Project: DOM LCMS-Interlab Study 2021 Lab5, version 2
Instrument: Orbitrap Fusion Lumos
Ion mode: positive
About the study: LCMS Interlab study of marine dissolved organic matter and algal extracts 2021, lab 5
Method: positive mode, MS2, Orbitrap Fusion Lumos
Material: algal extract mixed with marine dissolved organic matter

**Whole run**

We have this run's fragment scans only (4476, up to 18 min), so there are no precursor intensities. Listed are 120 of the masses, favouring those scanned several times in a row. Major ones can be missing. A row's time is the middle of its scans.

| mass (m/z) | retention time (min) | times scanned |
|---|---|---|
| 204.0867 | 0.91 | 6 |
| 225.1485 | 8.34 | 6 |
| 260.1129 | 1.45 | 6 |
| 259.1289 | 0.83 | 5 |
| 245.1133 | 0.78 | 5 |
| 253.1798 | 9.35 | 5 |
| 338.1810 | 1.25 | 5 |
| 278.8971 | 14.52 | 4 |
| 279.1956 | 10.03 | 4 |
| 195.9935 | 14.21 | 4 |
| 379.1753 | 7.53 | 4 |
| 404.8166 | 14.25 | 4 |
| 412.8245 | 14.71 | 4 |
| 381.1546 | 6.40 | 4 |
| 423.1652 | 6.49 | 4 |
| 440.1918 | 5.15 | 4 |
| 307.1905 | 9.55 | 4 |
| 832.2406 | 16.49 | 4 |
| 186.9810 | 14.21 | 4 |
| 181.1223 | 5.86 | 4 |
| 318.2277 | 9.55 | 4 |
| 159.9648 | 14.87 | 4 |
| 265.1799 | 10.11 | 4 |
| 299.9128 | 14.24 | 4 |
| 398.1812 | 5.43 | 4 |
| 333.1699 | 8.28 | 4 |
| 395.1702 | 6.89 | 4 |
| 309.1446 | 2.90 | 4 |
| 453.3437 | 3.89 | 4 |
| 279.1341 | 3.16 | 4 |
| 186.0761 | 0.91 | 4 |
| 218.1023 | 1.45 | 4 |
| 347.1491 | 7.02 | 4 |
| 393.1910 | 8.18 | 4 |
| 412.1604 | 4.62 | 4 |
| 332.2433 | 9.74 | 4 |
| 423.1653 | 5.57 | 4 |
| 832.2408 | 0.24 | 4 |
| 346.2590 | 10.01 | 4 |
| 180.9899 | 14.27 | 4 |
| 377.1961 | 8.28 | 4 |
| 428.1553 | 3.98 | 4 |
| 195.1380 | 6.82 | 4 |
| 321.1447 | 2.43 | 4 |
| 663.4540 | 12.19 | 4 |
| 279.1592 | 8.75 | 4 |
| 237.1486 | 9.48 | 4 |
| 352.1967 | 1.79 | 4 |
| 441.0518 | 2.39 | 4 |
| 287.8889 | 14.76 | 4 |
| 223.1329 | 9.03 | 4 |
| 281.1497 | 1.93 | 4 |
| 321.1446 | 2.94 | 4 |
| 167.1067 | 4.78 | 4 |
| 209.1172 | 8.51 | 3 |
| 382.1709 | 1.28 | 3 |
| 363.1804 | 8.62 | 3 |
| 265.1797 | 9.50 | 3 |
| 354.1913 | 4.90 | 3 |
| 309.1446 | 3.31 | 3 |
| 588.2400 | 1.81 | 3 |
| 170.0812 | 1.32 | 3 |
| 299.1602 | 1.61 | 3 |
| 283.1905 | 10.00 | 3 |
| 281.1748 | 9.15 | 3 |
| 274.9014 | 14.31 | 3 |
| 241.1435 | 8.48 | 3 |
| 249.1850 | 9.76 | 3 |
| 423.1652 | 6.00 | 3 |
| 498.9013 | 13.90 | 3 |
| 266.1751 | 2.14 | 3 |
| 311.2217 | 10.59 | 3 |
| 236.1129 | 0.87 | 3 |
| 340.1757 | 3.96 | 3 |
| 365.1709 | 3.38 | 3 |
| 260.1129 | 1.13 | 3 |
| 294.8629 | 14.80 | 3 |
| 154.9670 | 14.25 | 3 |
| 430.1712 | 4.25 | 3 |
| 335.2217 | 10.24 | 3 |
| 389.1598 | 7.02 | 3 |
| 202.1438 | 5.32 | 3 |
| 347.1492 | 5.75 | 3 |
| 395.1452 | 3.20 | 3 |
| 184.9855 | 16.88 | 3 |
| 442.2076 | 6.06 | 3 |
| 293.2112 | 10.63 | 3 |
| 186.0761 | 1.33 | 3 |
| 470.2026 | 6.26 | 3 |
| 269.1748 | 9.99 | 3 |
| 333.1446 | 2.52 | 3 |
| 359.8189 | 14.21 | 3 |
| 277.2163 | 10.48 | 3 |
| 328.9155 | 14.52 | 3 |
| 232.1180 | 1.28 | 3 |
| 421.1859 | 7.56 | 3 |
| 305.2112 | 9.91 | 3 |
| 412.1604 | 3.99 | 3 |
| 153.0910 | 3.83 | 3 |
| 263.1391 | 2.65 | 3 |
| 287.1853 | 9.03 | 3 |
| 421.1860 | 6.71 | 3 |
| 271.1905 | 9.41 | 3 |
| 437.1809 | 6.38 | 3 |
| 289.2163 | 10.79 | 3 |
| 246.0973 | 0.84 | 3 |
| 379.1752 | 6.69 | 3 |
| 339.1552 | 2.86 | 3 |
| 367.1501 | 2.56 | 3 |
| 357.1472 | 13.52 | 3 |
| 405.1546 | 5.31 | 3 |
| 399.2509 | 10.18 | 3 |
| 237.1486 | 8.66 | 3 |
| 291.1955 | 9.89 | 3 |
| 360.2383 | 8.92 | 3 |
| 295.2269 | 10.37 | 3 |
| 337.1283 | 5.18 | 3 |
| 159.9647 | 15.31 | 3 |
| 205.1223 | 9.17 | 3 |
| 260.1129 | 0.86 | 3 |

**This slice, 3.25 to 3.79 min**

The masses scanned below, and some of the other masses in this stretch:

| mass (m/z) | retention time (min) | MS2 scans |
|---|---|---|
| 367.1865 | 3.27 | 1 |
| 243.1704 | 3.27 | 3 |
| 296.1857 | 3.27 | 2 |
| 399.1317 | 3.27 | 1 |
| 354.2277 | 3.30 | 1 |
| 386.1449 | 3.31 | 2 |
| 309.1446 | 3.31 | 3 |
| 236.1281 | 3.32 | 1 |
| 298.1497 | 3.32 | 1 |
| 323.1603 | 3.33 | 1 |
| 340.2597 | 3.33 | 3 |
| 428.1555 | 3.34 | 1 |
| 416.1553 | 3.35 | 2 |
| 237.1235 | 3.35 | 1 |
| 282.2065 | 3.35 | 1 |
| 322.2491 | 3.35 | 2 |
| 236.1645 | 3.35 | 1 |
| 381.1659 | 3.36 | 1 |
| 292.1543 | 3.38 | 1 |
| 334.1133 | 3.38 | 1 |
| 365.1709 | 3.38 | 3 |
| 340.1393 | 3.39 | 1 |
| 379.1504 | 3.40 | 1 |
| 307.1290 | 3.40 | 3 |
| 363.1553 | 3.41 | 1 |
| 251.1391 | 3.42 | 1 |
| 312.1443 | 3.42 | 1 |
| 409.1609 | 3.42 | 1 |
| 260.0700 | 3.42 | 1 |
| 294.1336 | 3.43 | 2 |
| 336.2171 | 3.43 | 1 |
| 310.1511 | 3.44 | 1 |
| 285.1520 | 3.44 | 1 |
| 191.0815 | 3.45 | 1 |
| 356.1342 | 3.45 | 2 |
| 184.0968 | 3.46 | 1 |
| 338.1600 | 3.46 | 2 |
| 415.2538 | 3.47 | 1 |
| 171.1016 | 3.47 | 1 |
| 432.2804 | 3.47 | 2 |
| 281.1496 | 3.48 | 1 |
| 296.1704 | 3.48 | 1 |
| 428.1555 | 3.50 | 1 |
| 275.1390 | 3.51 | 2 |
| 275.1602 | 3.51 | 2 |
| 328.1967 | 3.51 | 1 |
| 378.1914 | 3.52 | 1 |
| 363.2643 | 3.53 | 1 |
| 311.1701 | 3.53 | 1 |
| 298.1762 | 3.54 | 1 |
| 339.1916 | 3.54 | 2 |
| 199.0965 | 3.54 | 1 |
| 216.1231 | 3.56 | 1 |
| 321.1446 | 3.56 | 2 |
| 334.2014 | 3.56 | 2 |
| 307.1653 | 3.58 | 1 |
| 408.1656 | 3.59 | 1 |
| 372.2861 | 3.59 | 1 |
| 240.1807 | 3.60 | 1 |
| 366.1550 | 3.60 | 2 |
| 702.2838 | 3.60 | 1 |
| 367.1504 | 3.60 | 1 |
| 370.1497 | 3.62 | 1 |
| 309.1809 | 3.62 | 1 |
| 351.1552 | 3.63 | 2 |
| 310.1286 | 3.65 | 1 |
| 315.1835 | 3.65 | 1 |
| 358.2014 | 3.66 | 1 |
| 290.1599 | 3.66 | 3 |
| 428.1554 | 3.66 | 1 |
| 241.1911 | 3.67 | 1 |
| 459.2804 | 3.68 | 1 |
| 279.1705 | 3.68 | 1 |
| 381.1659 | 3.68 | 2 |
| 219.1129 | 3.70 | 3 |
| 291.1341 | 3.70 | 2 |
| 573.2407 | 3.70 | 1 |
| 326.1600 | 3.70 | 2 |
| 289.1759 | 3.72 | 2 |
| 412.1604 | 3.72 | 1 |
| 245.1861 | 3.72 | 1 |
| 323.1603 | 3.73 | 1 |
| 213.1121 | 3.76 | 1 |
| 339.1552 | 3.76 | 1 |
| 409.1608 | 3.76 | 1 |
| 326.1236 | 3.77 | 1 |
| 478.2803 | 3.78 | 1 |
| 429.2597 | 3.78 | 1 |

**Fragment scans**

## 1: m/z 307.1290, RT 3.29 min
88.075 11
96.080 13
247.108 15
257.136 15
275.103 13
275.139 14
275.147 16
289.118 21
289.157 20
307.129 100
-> Best ion formula, uncertain: C15H19N2O5+.
Peak assignments:
m/z 88.075 C4H10NO+
m/z 96.080 C6H10N+
m/z 247.108 C13H15N2O3+ (loss of C2H4O2)
m/z 275.103 C14H15N2O4+ (loss of CH4O)
m/z 289.118 C15H17N2O4+ (loss of H2O)
m/z 307.129 C15H19N2O5+ (precursor)

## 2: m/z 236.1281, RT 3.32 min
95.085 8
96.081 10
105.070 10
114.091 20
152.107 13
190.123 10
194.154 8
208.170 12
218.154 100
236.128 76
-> Composition C13H18NO3+; not identified further.

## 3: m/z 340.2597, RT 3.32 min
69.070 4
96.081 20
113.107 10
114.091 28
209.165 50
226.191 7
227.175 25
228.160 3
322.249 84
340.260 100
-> Likely O=C1CCCCCNC(=O)CCCCCNC(=O)CCCCCN1 (C18H33N3O3, [M+H]+). Likely class: Lactams.
Possible structures for C18H33N3O3 [M+H]+ (probability):
O=C1CCCCCNC(=O)CCCCCNC(=O)CCCCCN1: 0.75
other: 0.25
Peak assignments:
m/z 69.070 C5H9+
m/z 96.081 C6H10N+
m/z 113.107 C6H13N2+
m/z 114.091 C6H12NO+
m/z 209.165 C12H21N2O+
m/z 226.191 C12H24N3O+
m/z 227.175 C12H23N2O2+
m/z 322.249 C18H32N3O2+ (loss of H2O)
m/z 340.260 C18H34N3O3+ (precursor)

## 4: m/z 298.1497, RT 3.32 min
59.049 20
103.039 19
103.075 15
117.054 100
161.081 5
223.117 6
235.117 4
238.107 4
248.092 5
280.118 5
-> [M+NH4]+ of C11H20O8; best candidate, uncertain: COC(=O)COCCOCCOCCOCC(=O)O.
Possible structures for C11H20O8 [M+NH4]+ (probability):
COC(=O)COCCOCCOCCOCC(=O)O: 0.55
other: 0.45
Peak assignments:
m/z 59.049 C3H7O+
m/z 103.039 C4H7O3+
m/z 103.075 C5H11O2+
m/z 117.054 C5H9O3+
m/z 161.081 C7H13O4+
m/z 223.117 C9H19O6+ (loss of C2H5NO2)
m/z 235.117 C10H19O6+ (loss of CH5NO2)

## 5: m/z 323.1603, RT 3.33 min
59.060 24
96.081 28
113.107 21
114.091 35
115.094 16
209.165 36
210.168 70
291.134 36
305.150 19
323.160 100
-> Composition C16H23N2O5+; not identified further. This scan alone may not settle the call.
Peak assignments:
m/z 59.060 C2H7N2+
m/z 96.081 C6H10N+
m/z 113.107 C6H13N2+
m/z 114.091 C6H12NO+
m/z 209.165 C12H21N2O+
m/z 291.134 C15H19N2O4+ (loss of CH4O)
m/z 305.150 C16H21N2O4+ (loss of H2O)
m/z 323.160 C16H23N2O5+ (precursor)

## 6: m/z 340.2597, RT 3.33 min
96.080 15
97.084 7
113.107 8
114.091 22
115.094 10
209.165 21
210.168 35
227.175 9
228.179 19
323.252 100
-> Composition C18H34N3O3+; not identified further. This scan alone may not settle the call. Much of the strong signal is not assigned to this ion.

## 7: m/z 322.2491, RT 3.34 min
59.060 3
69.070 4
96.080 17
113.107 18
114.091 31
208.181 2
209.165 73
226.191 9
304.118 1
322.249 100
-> Elutes with scan 3, and together they fit one molecule, C18H33N3O3, as [M+H]+ there and [M+H-H2O]+ here. The ion is then C18H32N3O2+.
Peak assignments:
m/z 59.060 C2H7N2+
m/z 69.070 C5H9+
m/z 96.080 C6H10N+
m/z 113.107 C6H13N2+
m/z 114.091 C6H12NO+
m/z 209.165 C12H21N2O+
m/z 226.191 C12H24N3O+ (loss of C6H8O)
m/z 322.249 C18H32N3O2+ (precursor)

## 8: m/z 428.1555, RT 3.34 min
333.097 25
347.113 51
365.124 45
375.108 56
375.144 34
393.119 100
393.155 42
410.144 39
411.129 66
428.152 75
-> Composition C19H26NO10+; not identified further.
Peak assignments:
m/z 333.097 C17H17O7+
m/z 347.113 C18H19O7+
m/z 375.108 C19H19O8+ (loss of 2 H2O + NH3)
m/z 410.144 C19H24NO9+ (loss of H2O)
m/z 411.129 C19H23O10+ (loss of NH3)
m/z 428.152 C19H26NO10+ (precursor)

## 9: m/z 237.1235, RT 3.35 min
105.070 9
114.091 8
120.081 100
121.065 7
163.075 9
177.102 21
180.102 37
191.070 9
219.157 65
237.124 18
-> [M+H]+ of C12H16N2O3; a weak lead is methyl (2S)-2-[(2-aminoacetyl)amino]-3-phenylpropanoate, COC(=O)C(Cc1ccccc1)NC(=O)CN or something close to it.
Peak assignments:
m/z 105.070 C8H9+
m/z 114.091 C6H12NO+
m/z 120.081 C8H10N+
m/z 121.065 C8H9O+
m/z 163.075 C10H11O2+ (loss of C2H6N2O)
m/z 177.102 C10H13N2O+ (loss of C2H4O2)
m/z 180.102 C10H14NO2+ (loss of C2H3NO)
m/z 191.070 C11H11O3+ (loss of CH6N2)
m/z 237.124 C12H17N2O3+ (precursor)

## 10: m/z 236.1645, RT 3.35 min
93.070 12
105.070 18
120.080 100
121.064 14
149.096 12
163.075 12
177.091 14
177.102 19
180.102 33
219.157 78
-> Ion C14H22NO2+, likely [M+H]+ of C14H21NO2; structure open.
Peak assignments:
m/z 93.070 C7H9+
m/z 105.070 C8H9+
m/z 120.080 C8H10N+
m/z 121.064 C8H9O+
m/z 149.096 C10H13O+ (loss of C4H9NO)
m/z 163.075 C10H11O2+ (loss of C4H11N)
m/z 177.091 C11H13O2+ (loss of C3H9N)
m/z 180.102 C10H14NO2+ (loss of C4H8)

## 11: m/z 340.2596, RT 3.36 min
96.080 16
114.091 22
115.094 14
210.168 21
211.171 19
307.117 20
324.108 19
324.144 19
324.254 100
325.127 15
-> Composition C18H34N3O3+; not identified further. This scan alone may not settle the call. Much of the strong signal is not assigned to this ion.

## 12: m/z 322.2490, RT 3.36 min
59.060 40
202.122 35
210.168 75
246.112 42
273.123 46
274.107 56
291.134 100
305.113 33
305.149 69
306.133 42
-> Appears at about the same time as scan 3, and together they fit one molecule, C18H33N3O3, as [M+H]+ there and [M+H-H2O]+ here. So this ion is probably C18H32N3O2+.

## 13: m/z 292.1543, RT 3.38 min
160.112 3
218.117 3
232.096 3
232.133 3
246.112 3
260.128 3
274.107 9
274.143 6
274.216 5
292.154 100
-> Best ion formula, uncertain: C16H22NO4+.
Peak assignments:
m/z 160.112 C11H14N+
m/z 218.117 C13H16NO2+ (loss of C3H6O2)
m/z 232.096 C13H14NO3+ (loss of C3H8O)
m/z 232.133 C14H18NO2+ (loss of C2H4O2)
m/z 246.112 C14H16NO3+ (loss of C2H6O)
m/z 260.128 C15H18NO3+ (loss of CH4O)
m/z 274.143 C16H20NO3+ (loss of H2O)
m/z 292.154 C16H22NO4+ (precursor)

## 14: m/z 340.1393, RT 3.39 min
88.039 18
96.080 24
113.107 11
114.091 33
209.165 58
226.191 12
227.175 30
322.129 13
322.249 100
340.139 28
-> Composition C16H22NO7+; not identified further. This scan alone may not settle the call.

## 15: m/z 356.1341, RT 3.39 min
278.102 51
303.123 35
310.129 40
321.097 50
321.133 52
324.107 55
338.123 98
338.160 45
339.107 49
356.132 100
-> Ion C16H22NO8+, likely [M+H]+ of C16H21NO8; structure open.
Peak assignments:
m/z 278.102 C14H16NO5+ (loss of C2H6O3)
m/z 310.129 C15H20NO6+ (loss of CH2O2)
m/z 321.097 C16H17O7+ (loss of H2O + NH3)
m/z 324.107 C15H18NO7+ (loss of CH4O)
m/z 338.123 C16H20NO7+ (loss of H2O)
m/z 339.107 C16H19O8+ (loss of NH3)
m/z 356.132 C16H22NO8+ (precursor)

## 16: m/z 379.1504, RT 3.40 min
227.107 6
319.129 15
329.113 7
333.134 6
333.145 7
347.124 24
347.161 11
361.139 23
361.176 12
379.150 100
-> Best ion formula, uncertain: C18H23N2O7+. This scan alone may not settle the call.
Peak assignments:
m/z 227.107 C15H15O2+
m/z 319.129 C16H19N2O5+ (loss of C2H4O2)
m/z 329.113 C17H17N2O5+
m/z 333.145 C17H21N2O5+ (loss of CH2O2)
m/z 347.124 C17H19N2O6+ (loss of CH4O)
m/z 361.139 C18H21N2O6+ (loss of H2O)
m/z 379.150 C18H23N2O7+ (precursor)

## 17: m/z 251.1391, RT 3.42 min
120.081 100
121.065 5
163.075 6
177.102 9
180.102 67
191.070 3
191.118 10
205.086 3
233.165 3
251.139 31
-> [M+H]+ of C13H18N2O3; a weak lead is COC(=O)C(Cc1ccccc1)NC(=O)C(C)N or something close to it.
Peak assignments:
m/z 120.081 C8H10N+
m/z 121.065 C8H9O+
m/z 163.075 C10H11O2+ (loss of C3H8N2O)
m/z 177.102 C10H13N2O+ (loss of C3H6O2)
m/z 180.102 C10H14NO2+ (loss of C3H5NO)
m/z 191.118 C11H15N2O+ (loss of C2H4O2)
m/z 251.139 C13H19N2O3+ (precursor)

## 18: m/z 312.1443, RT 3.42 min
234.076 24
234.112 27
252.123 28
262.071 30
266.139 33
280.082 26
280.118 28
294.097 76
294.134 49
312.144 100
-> Ion C15H22NO6+, likely [M+H]+ of C15H21NO6; structure open.
Possible structures for C15H21NO6 [M+H]+ (probability):
Domoic acid, CC(=CC=CC(C)C(=O)O)C1CNC(C(=O)O)C1CC(=O)O: 0.20
other: 0.80
Peak assignments:
m/z 234.076 C12H12NO4+
m/z 234.112 C13H16NO3+ (loss of C2H6O3)
m/z 252.123 C13H18NO4+ (loss of C2H4O2)
m/z 266.139 C14H20NO4+ (loss of CH2O2)
m/z 280.118 C14H18NO5+ (loss of CH4O)
m/z 294.134 C15H20NO5+ (loss of H2O)
m/z 312.144 C15H22NO6+ (precursor)

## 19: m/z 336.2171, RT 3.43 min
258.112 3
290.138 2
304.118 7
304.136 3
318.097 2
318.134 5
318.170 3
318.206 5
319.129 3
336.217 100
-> Best ion formula, uncertain: C19H30NO4+.

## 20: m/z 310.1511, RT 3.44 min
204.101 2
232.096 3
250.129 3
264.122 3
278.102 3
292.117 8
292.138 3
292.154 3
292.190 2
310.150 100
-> Probably not a sample metabolite as such: calcium adduct ion, CaC15H28NOS+.

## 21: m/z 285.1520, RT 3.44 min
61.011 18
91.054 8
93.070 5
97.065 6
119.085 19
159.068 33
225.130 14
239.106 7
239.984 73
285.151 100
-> Mass differences fit C2H4O2 to 225.130. By mass alone: 119.085 C9H11+, 97.065 C6H9O+, 93.070 C7H9+, 91.054 C7H7+.

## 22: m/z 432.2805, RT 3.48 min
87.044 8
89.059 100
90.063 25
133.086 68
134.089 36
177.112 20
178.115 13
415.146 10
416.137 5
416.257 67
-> Likely Nonaethylene glycol, OCCOCCOCCOCCOCCOCCOCCOCCOCCO (C18H38O10, [M+NH4]+). Likely class: Organooxygen compounds.
Possible structures for C18H38O10 [M+NH4]+ (probability):
Nonaethylene glycol, OCCOCCOCCOCCOCCOCCOCCOCCOCCO: 0.84
other: 0.16
Peak assignments:
m/z 87.044 C4H7O2+
m/z 89.059 C4H9O2+ (*CCOCCO)
m/z 133.086 C6H13O3+ (*CCOCCOCCO)
m/z 177.112 C8H17O4+ (*CCOCCOCCOCCO)

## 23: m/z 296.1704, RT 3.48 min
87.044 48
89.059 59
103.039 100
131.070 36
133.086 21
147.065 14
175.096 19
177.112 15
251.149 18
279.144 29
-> [M+NH4]+ of C12H22O7; best candidate, uncertain: 1,4,7,10,13,16-hexaoxacyclooctadecan-2-one, O=C1COCCOCCOCCOCCOCCO1.
Possible structures for C12H22O7 [M+NH4]+ (probability):
1,4,7,10,13,16-hexaoxacyclooctadecan-2-one, O=C1COCCOCCOCCOCCOCCO1: 0.64
other: 0.36
Peak assignments:
m/z 87.044 C4H7O2+
m/z 89.059 C4H9O2+
m/z 103.039 C4H7O3+
m/z 131.070 C6H11O3+
m/z 133.086 C6H13O3+
m/z 147.065 C6H11O4+
m/z 175.096 C8H15O4+
m/z 177.112 C8H17O4+
m/z 251.149 C11H23O6+ (loss of CH3NO)
m/z 279.144 C12H23O7+ (loss of NH3)

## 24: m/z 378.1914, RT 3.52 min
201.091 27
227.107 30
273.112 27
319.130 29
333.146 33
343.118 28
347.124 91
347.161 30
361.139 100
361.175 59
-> Best ion formula, uncertain: C20H28NO6+. Much of the strong signal is not assigned to this ion.

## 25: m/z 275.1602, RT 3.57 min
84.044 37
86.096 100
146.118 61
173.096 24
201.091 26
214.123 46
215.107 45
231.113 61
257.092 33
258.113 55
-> Ion C12H23N2O5+, likely [M+H]+ of C12H22N2O5; structure open.

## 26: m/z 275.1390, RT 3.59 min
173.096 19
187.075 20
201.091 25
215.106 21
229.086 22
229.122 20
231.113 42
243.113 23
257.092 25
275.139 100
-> Best ion formula, uncertain: C15H19N2O3+.
Peak assignments:
m/z 173.096 C12H13O+
m/z 187.075 C12H11O2+ (loss of C3H8N2O)
m/z 201.091 C13H13O2+ (loss of C2H6N2O)
m/z 215.106 C14H15O2+ (loss of CH4N2O)
m/z 229.086 C14H13O3+ (loss of CH6N2)
m/z 231.113 C13H15N2O2+ (loss of C2H4O)
m/z 243.113 C14H15N2O2+ (loss of CH4O)
m/z 275.139 C15H19N2O3+ (precursor)

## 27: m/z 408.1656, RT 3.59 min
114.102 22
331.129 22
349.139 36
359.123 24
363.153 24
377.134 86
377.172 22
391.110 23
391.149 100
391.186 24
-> Ion C20H26NO8+, likely [M+NH4]+ of C20H22O8; structure open.

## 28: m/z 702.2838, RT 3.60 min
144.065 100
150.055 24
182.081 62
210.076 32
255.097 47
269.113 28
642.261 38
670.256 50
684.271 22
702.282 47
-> Best ion formula, uncertain: C29H44N5O15+.
Peak assignments:
m/z 144.065 C6H10NO3+
m/z 150.055 C8H8NO2+
m/z 182.081 C9H12NO3+
m/z 210.076 C10H12NO4+
m/z 255.097 C11H15N2O5+
m/z 269.113 C12H17N2O5+
m/z 642.261 C27H40N5O13+ (loss of C2H4O2)
m/z 670.256 C28H40N5O14+ (loss of CH4O)
m/z 684.271 C29H42N5O14+ (loss of H2O)
m/z 702.282 C29H44N5O15+ (precursor)

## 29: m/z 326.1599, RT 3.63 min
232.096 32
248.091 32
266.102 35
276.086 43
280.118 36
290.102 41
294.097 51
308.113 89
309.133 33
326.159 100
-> Ion C16H24NO6+, likely [M+H]+ of C16H23NO6; structure open. Likely class: Carboxylic acids and derivatives.
Peak assignments:
m/z 232.096 C13H14NO3+
m/z 248.091 C13H14NO4+
m/z 266.102 C13H16NO5+ (loss of C3H8O)
m/z 280.118 C14H18NO5+ (loss of C2H6O)
m/z 309.133 C16H21O6+ (loss of NH3)
m/z 326.159 C16H24NO6+ (precursor)

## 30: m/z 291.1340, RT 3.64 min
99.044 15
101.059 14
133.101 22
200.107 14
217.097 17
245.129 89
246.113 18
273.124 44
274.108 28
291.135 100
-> Composition C15H19N2O4+; not identified further.
Peak assignments:
m/z 99.044 C5H7O2+
m/z 101.059 C5H9O2+
m/z 133.101 C10H13+
m/z 200.107 C13H14NO+ (loss of C2H5NO3)
m/z 217.097 C12H13N2O2+ (loss of C3H6O2)
m/z 245.129 C14H17N2O2+ (loss of CH2O2)
m/z 246.113 C14H16NO3+ (loss of CH3NO)
m/z 273.124 C15H17N2O3+ (loss of H2O)
m/z 274.108 C15H16NO4+ (loss of NH3)
m/z 291.135 C15H19N2O4+ (precursor)

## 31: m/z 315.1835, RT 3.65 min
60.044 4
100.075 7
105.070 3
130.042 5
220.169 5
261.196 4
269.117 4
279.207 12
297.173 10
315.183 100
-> Ranked ion formulas (unconfirmed): C16H28ClN2O2+, score 0.19. Mass differences fit H2O to 297.173, HCl to 279.207. By mass alone: 105.070 C8H9+, 100.075 C5H10NO+, 60.044 C2H6NO+.

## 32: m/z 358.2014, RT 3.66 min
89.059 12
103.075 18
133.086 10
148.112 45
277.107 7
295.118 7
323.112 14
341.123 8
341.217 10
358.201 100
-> Best ion formula, uncertain: C21H28NO4+.
Peak assignments:
m/z 103.075 C5H11O2+
m/z 148.112 C10H14N+
m/z 358.201 C21H28NO4+ (precursor)

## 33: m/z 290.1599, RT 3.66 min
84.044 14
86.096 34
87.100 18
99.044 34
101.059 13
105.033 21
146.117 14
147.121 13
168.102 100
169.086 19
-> Composition C13H24NO6+; not identified further.
Peak assignments:
m/z 84.044 C4H6NO+
m/z 86.096 C5H12N+
m/z 99.044 C5H7O2+
m/z 101.059 C5H9O2+
m/z 105.033 C7H5O+
m/z 146.117 C7H16NO2+
m/z 168.102 C9H14NO2+
m/z 169.086 C9H13O3+

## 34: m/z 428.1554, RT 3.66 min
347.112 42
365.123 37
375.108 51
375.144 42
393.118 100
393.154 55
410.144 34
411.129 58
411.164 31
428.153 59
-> Composition C19H26NO10+; not identified further.
Peak assignments:
m/z 347.112 C18H19O7+
m/z 365.123 C18H21O8+ (loss of CH5NO2)
m/z 375.108 C19H19O8+ (loss of 2 H2O + NH3)
m/z 393.118 C19H21O9+ (loss of H2O + NH3)
m/z 410.144 C19H24NO9+ (loss of H2O)
m/z 411.129 C19H23O10+ (loss of NH3)
m/z 428.153 C19H26NO10+ (precursor)

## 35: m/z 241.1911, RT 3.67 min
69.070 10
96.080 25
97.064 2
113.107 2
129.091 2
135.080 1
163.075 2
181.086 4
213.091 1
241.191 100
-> Best ion formula, uncertain: C13H25N2O2+.
Peak assignments:
m/z 69.070 C5H9+
m/z 96.080 C6H10N+
m/z 97.064 C6H9O+
m/z 113.107 C6H13N2+
m/z 129.091 C7H13O2+
m/z 241.191 C13H25N2O2+ (precursor)

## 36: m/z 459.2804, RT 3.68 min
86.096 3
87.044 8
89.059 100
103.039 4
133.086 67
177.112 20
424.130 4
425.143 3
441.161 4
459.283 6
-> Likely decaethylene glycol, OCCOCCOCCOCCOCCOCCOCCOCCOCCOCCO (C20H42O11, [M+H]+).
Possible structures for C20H42O11 [M+H]+ (probability):
decaethylene glycol, OCCOCCOCCOCCOCCOCCOCCOCCOCCOCCO: 0.88
other: 0.12
Peak assignments:
m/z 87.044 C4H7O2+
m/z 89.059 C4H9O2+ (*CCOCCO)
m/z 133.086 C6H13O3+ (*CCOCCOCCO)
m/z 177.112 C8H17O4+ (*CCOCCOCCOCCO)
m/z 459.283 C20H43O11+ (precursor)

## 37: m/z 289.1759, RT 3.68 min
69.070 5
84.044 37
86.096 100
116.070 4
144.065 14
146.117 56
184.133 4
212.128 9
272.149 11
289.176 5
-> Ion C13H25N2O5+, likely [M+H]+ of C13H24N2O5; structure open.
Possible structures for C13H24N2O5 [M+H]+ (probability):
COC(=O)C(N)CCC(=O)NC(CC(C)C)C(=O)OC (in silico): 0.13
other: 0.87
Peak assignments:
m/z 69.070 C5H9+
m/z 84.044 C4H6NO+
m/z 86.096 C5H12N+
m/z 116.070 C5H10NO2+
m/z 144.065 C6H10NO3+
m/z 146.117 C7H16NO2+
m/z 184.133 C10H18NO2+
m/z 212.128 C11H18NO3+ (loss of C2H7NO2)
m/z 272.149 C13H22NO5+ (loss of NH3)
m/z 289.176 C13H25N2O5+ (precursor)

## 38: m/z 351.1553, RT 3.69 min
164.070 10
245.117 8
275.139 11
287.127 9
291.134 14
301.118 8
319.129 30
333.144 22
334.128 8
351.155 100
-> Composition C17H23N2O6+; not identified further.
Peak assignments:
m/z 164.070 C9H10NO2+
m/z 245.117 C15H17O3+
m/z 275.139 C15H19N2O3+ (loss of C2H4O3)
m/z 291.134 C15H19N2O4+ (loss of C2H4O2)
m/z 301.118 C16H17N2O4+
m/z 319.129 C16H19N2O5+ (loss of CH4O)
m/z 333.144 C17H21N2O5+ (loss of H2O)
m/z 334.128 C17H20NO6+ (loss of NH3)
m/z 351.155 C17H23N2O6+ (precursor)

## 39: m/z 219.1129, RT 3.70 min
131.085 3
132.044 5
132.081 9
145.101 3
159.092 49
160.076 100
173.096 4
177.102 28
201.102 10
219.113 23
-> Composition C12H15N2O2+; not identified further.
Peak assignments:
m/z 132.044 C8H6NO+ (loss of C4H9NO)
m/z 132.081 C9H10N+ (loss of C3H5NO2)
m/z 159.092 C10H11N2+ (loss of C2H4O2)
m/z 160.076 C10H10NO+ (loss of C2H5NO)
m/z 177.102 C10H13N2O+ (loss of C2H2O)
m/z 201.102 C12H13N2O+ (loss of H2O)
m/z 219.113 C12H15N2O2+ (precursor)

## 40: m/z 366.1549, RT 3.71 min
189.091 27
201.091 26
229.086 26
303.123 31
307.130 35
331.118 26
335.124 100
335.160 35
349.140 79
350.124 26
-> Best ion formula, uncertain: C18H24NO7+.
Peak assignments:
m/z 189.091 C12H13O2+
m/z 201.091 C13H13O2+
m/z 229.086 C14H13O3+
m/z 303.123 C17H19O5+ (loss of CH5NO2)
m/z 350.124 C17H20NO7+ (loss of CH4)

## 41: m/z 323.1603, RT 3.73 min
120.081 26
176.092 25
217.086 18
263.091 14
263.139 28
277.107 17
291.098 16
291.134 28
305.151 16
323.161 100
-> Ion C16H23N2O5+, likely [M+H]+ of C16H22N2O5; structure open.
Peak assignments:
m/z 120.081 C8H10N+
m/z 176.092 C7H14NO4+
m/z 217.086 C13H13O3+
m/z 263.091 C14H15O5+ (loss of C2H8N2)
m/z 263.139 C14H19N2O3+ (loss of C2H4O2)
m/z 277.107 C15H17O5+ (loss of CH6N2)
m/z 291.134 C15H19N2O4+ (loss of CH4O)
m/z 323.161 C16H23N2O5+ (precursor)

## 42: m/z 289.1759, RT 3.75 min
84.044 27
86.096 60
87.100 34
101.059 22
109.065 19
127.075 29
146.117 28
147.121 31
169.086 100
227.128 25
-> Ion C13H25N2O5+, likely [M+H]+ of C13H24N2O5; structure open. This scan alone may not settle the call.
Possible structures for C13H24N2O5 [M+H]+ (probability):
COC(=O)C(N)CCC(=O)NC(CC(C)C)C(=O)OC (in silico): 0.12
other: 0.88
Peak assignments:
m/z 84.044 C4H6NO+
m/z 86.096 C5H12N+
m/z 101.059 C5H9O2+
m/z 109.065 C7H9O+
m/z 127.075 C7H11O2+
m/z 146.117 C7H16NO2+
m/z 169.086 C9H13O3+
m/z 227.128 C12H19O4+ (loss of CH6N2O)

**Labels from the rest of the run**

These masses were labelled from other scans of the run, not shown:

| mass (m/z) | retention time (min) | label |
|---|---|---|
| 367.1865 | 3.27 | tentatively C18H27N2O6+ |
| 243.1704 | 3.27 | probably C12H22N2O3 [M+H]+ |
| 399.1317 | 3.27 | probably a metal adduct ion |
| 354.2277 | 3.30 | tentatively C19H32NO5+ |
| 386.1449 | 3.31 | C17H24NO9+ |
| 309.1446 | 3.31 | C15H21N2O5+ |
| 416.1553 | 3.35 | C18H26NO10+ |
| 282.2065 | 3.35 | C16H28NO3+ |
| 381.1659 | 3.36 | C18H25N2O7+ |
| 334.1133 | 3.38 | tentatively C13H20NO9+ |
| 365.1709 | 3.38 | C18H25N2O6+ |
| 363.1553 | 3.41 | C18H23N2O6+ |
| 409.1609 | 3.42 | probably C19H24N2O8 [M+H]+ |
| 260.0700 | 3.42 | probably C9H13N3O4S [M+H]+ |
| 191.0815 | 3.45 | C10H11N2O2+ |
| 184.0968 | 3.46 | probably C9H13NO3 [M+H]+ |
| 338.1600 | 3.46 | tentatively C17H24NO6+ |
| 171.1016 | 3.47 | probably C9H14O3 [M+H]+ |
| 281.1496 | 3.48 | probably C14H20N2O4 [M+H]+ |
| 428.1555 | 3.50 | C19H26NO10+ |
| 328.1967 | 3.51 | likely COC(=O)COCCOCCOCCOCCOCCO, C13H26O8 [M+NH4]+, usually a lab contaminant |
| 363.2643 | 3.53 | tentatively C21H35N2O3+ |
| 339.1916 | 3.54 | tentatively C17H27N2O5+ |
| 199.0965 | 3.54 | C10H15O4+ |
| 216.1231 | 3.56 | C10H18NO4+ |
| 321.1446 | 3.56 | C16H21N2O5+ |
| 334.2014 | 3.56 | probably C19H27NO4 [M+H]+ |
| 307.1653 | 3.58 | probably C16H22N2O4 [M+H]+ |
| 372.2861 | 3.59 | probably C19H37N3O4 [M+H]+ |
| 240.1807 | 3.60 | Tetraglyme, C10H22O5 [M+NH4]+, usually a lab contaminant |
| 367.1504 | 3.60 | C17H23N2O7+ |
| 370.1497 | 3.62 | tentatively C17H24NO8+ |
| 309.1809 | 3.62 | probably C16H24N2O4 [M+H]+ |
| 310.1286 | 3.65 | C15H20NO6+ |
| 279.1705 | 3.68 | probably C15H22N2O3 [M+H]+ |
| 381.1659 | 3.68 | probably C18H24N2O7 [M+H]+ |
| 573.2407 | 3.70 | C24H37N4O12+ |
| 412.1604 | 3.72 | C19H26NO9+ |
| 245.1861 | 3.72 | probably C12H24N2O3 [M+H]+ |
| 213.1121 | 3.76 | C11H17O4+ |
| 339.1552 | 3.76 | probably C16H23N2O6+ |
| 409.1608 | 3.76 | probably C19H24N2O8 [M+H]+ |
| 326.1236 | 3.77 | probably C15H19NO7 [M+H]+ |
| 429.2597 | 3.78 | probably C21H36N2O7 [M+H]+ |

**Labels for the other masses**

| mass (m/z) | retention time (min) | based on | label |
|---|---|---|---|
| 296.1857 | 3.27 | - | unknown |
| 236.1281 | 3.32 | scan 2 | probably C13H18NO3+ |
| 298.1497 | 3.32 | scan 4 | tentatively COC(=O)COCCOCCOCCOCC(=O)O, C11H20O8 [M+NH4]+, usually a lab contaminant |
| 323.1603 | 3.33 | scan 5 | probably C16H23N2O5+ |
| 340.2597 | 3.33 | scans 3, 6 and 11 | likely O=C1CCCCCNC(=O)CCCCCNC(=O)CCCCCN1, C18H33N3O3 [M+H]+, usually a lab contaminant |
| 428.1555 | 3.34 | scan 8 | C19H26NO10+ |
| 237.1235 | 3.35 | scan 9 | tentatively methyl (2S)-2-[(2-aminoacetyl)amino]-3-phenylpropanoate or an isomer, C12H16N2O3 [M+H]+ |
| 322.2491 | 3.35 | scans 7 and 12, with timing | probably [M+H-H2O]+ of the molecule that gives 340.2597 (likely O=C1CCCCCNC(=O)CCCCCNC(=O)CCCCCN1), usually a lab contaminant |
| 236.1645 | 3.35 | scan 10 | probably C14H21NO2 [M+H]+ |
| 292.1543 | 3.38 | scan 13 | tentatively C16H22NO4+ |
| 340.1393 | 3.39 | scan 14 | probably C16H22NO7+ |
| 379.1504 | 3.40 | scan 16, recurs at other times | tentatively C18H23N2O7+ (perhaps background, or a peak's tail) |
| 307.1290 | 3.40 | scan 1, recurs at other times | tentatively C15H19N2O5+ (perhaps background, or a peak's tail) |
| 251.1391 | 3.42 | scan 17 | tentatively COC(=O)C(Cc1ccccc1)NC(=O)C(C)N or an isomer, C13H18N2O3 [M+H]+ |
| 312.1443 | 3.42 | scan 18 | probably C15H21NO6 [M+H]+ |
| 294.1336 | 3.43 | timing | probably [M+H-H2O]+ of the molecule that gives 312.1443 (C15H21NO6) |
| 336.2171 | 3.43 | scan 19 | tentatively C19H30NO4+ |
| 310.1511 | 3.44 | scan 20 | probably a calcium adduct ion |
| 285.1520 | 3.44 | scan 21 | unknown |
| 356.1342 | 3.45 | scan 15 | probably C16H21NO8 [M+H]+ |
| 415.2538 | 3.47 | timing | probably [M+H]+ of the molecule that gives 432.2804 (likely Nonaethylene glycol), usually a lab contaminant |
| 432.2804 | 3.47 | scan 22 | likely Nonaethylene glycol, C18H38O10 [M+NH4]+, usually a lab contaminant |
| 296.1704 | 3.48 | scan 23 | tentatively 1,4,7,10,13,16-hexaoxacyclooctadecan-2-one, C12H22O7 [M+NH4]+, usually a lab contaminant |
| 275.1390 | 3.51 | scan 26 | tentatively C15H19N2O3+ |
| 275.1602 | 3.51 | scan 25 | probably C12H22N2O5 [M+H]+ |
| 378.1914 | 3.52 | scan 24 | tentatively C20H28NO6+ (the spectrum may be mixed) |
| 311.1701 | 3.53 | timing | probably [M+H]+ of the molecule that gives 328.1967 (likely COC(=O)COCCOCCOCCOCCOCCO), usually a lab contaminant |
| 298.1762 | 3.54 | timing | probably [M+NH4]+ of the molecule that gives 281.1496 (C14H20N2O4) |
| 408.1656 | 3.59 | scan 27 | probably C20H22O8 [M+NH4]+ |
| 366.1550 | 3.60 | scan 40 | tentatively C18H24NO7+ |
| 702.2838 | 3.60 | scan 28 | tentatively C29H44N5O15+ |
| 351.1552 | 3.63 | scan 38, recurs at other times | C17H23N2O6+ (perhaps background, or a peak's tail) |
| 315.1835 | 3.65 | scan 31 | unknown |
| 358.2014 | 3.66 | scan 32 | tentatively C21H28NO4+ |
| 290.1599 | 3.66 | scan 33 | C13H24NO6+ |
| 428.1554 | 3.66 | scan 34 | C19H26NO10+ |
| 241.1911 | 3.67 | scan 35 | tentatively C13H25N2O2+ |
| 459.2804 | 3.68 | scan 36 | likely decaethylene glycol, C20H42O11 [M+H]+, usually a lab contaminant |
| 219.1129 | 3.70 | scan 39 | C12H15N2O2+ |
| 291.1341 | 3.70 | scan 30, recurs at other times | C15H19N2O4+ (perhaps background, or a peak's tail) |
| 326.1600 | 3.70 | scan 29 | probably C16H23NO6 [M+H]+ |
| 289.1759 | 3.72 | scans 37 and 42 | probably C13H24N2O5 [M+H]+ |
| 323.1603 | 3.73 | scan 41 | probably C16H22N2O5 [M+H]+ |
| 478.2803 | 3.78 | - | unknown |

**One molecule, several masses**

- At 3.33 min, 2 masses probably come from one molecule, likely O=C1CCCCCNC(=O)CCCCCNC(=O)CCCCCN1 (C18H33N3O3), usually a lab contaminant: 340.2597 [M+H]+ and 322.2491 [M+H-H2O]+.
- At 3.42 min, 2 masses probably come from one molecule, C15H21NO6: 312.1443 [M+H]+ and 294.1336 [M+H-H2O]+.
- At 3.47 min, 2 masses probably come from one molecule, likely Nonaethylene glycol (C18H38O10), usually a lab contaminant: 432.2804 [M+NH4]+ and 415.2538 [M+H]+.
- At 3.48 min, 2 masses probably come from one molecule, C14H20N2O4: 281.1496 [M+H]+ and 298.1762 [M+NH4]+.
- At 3.51 min, 2 masses probably come from one molecule, likely COC(=O)COCCOCCOCCOCCOCCO (C13H26O8), usually a lab contaminant: 328.1967 [M+NH4]+ and 311.1701 [M+H]+.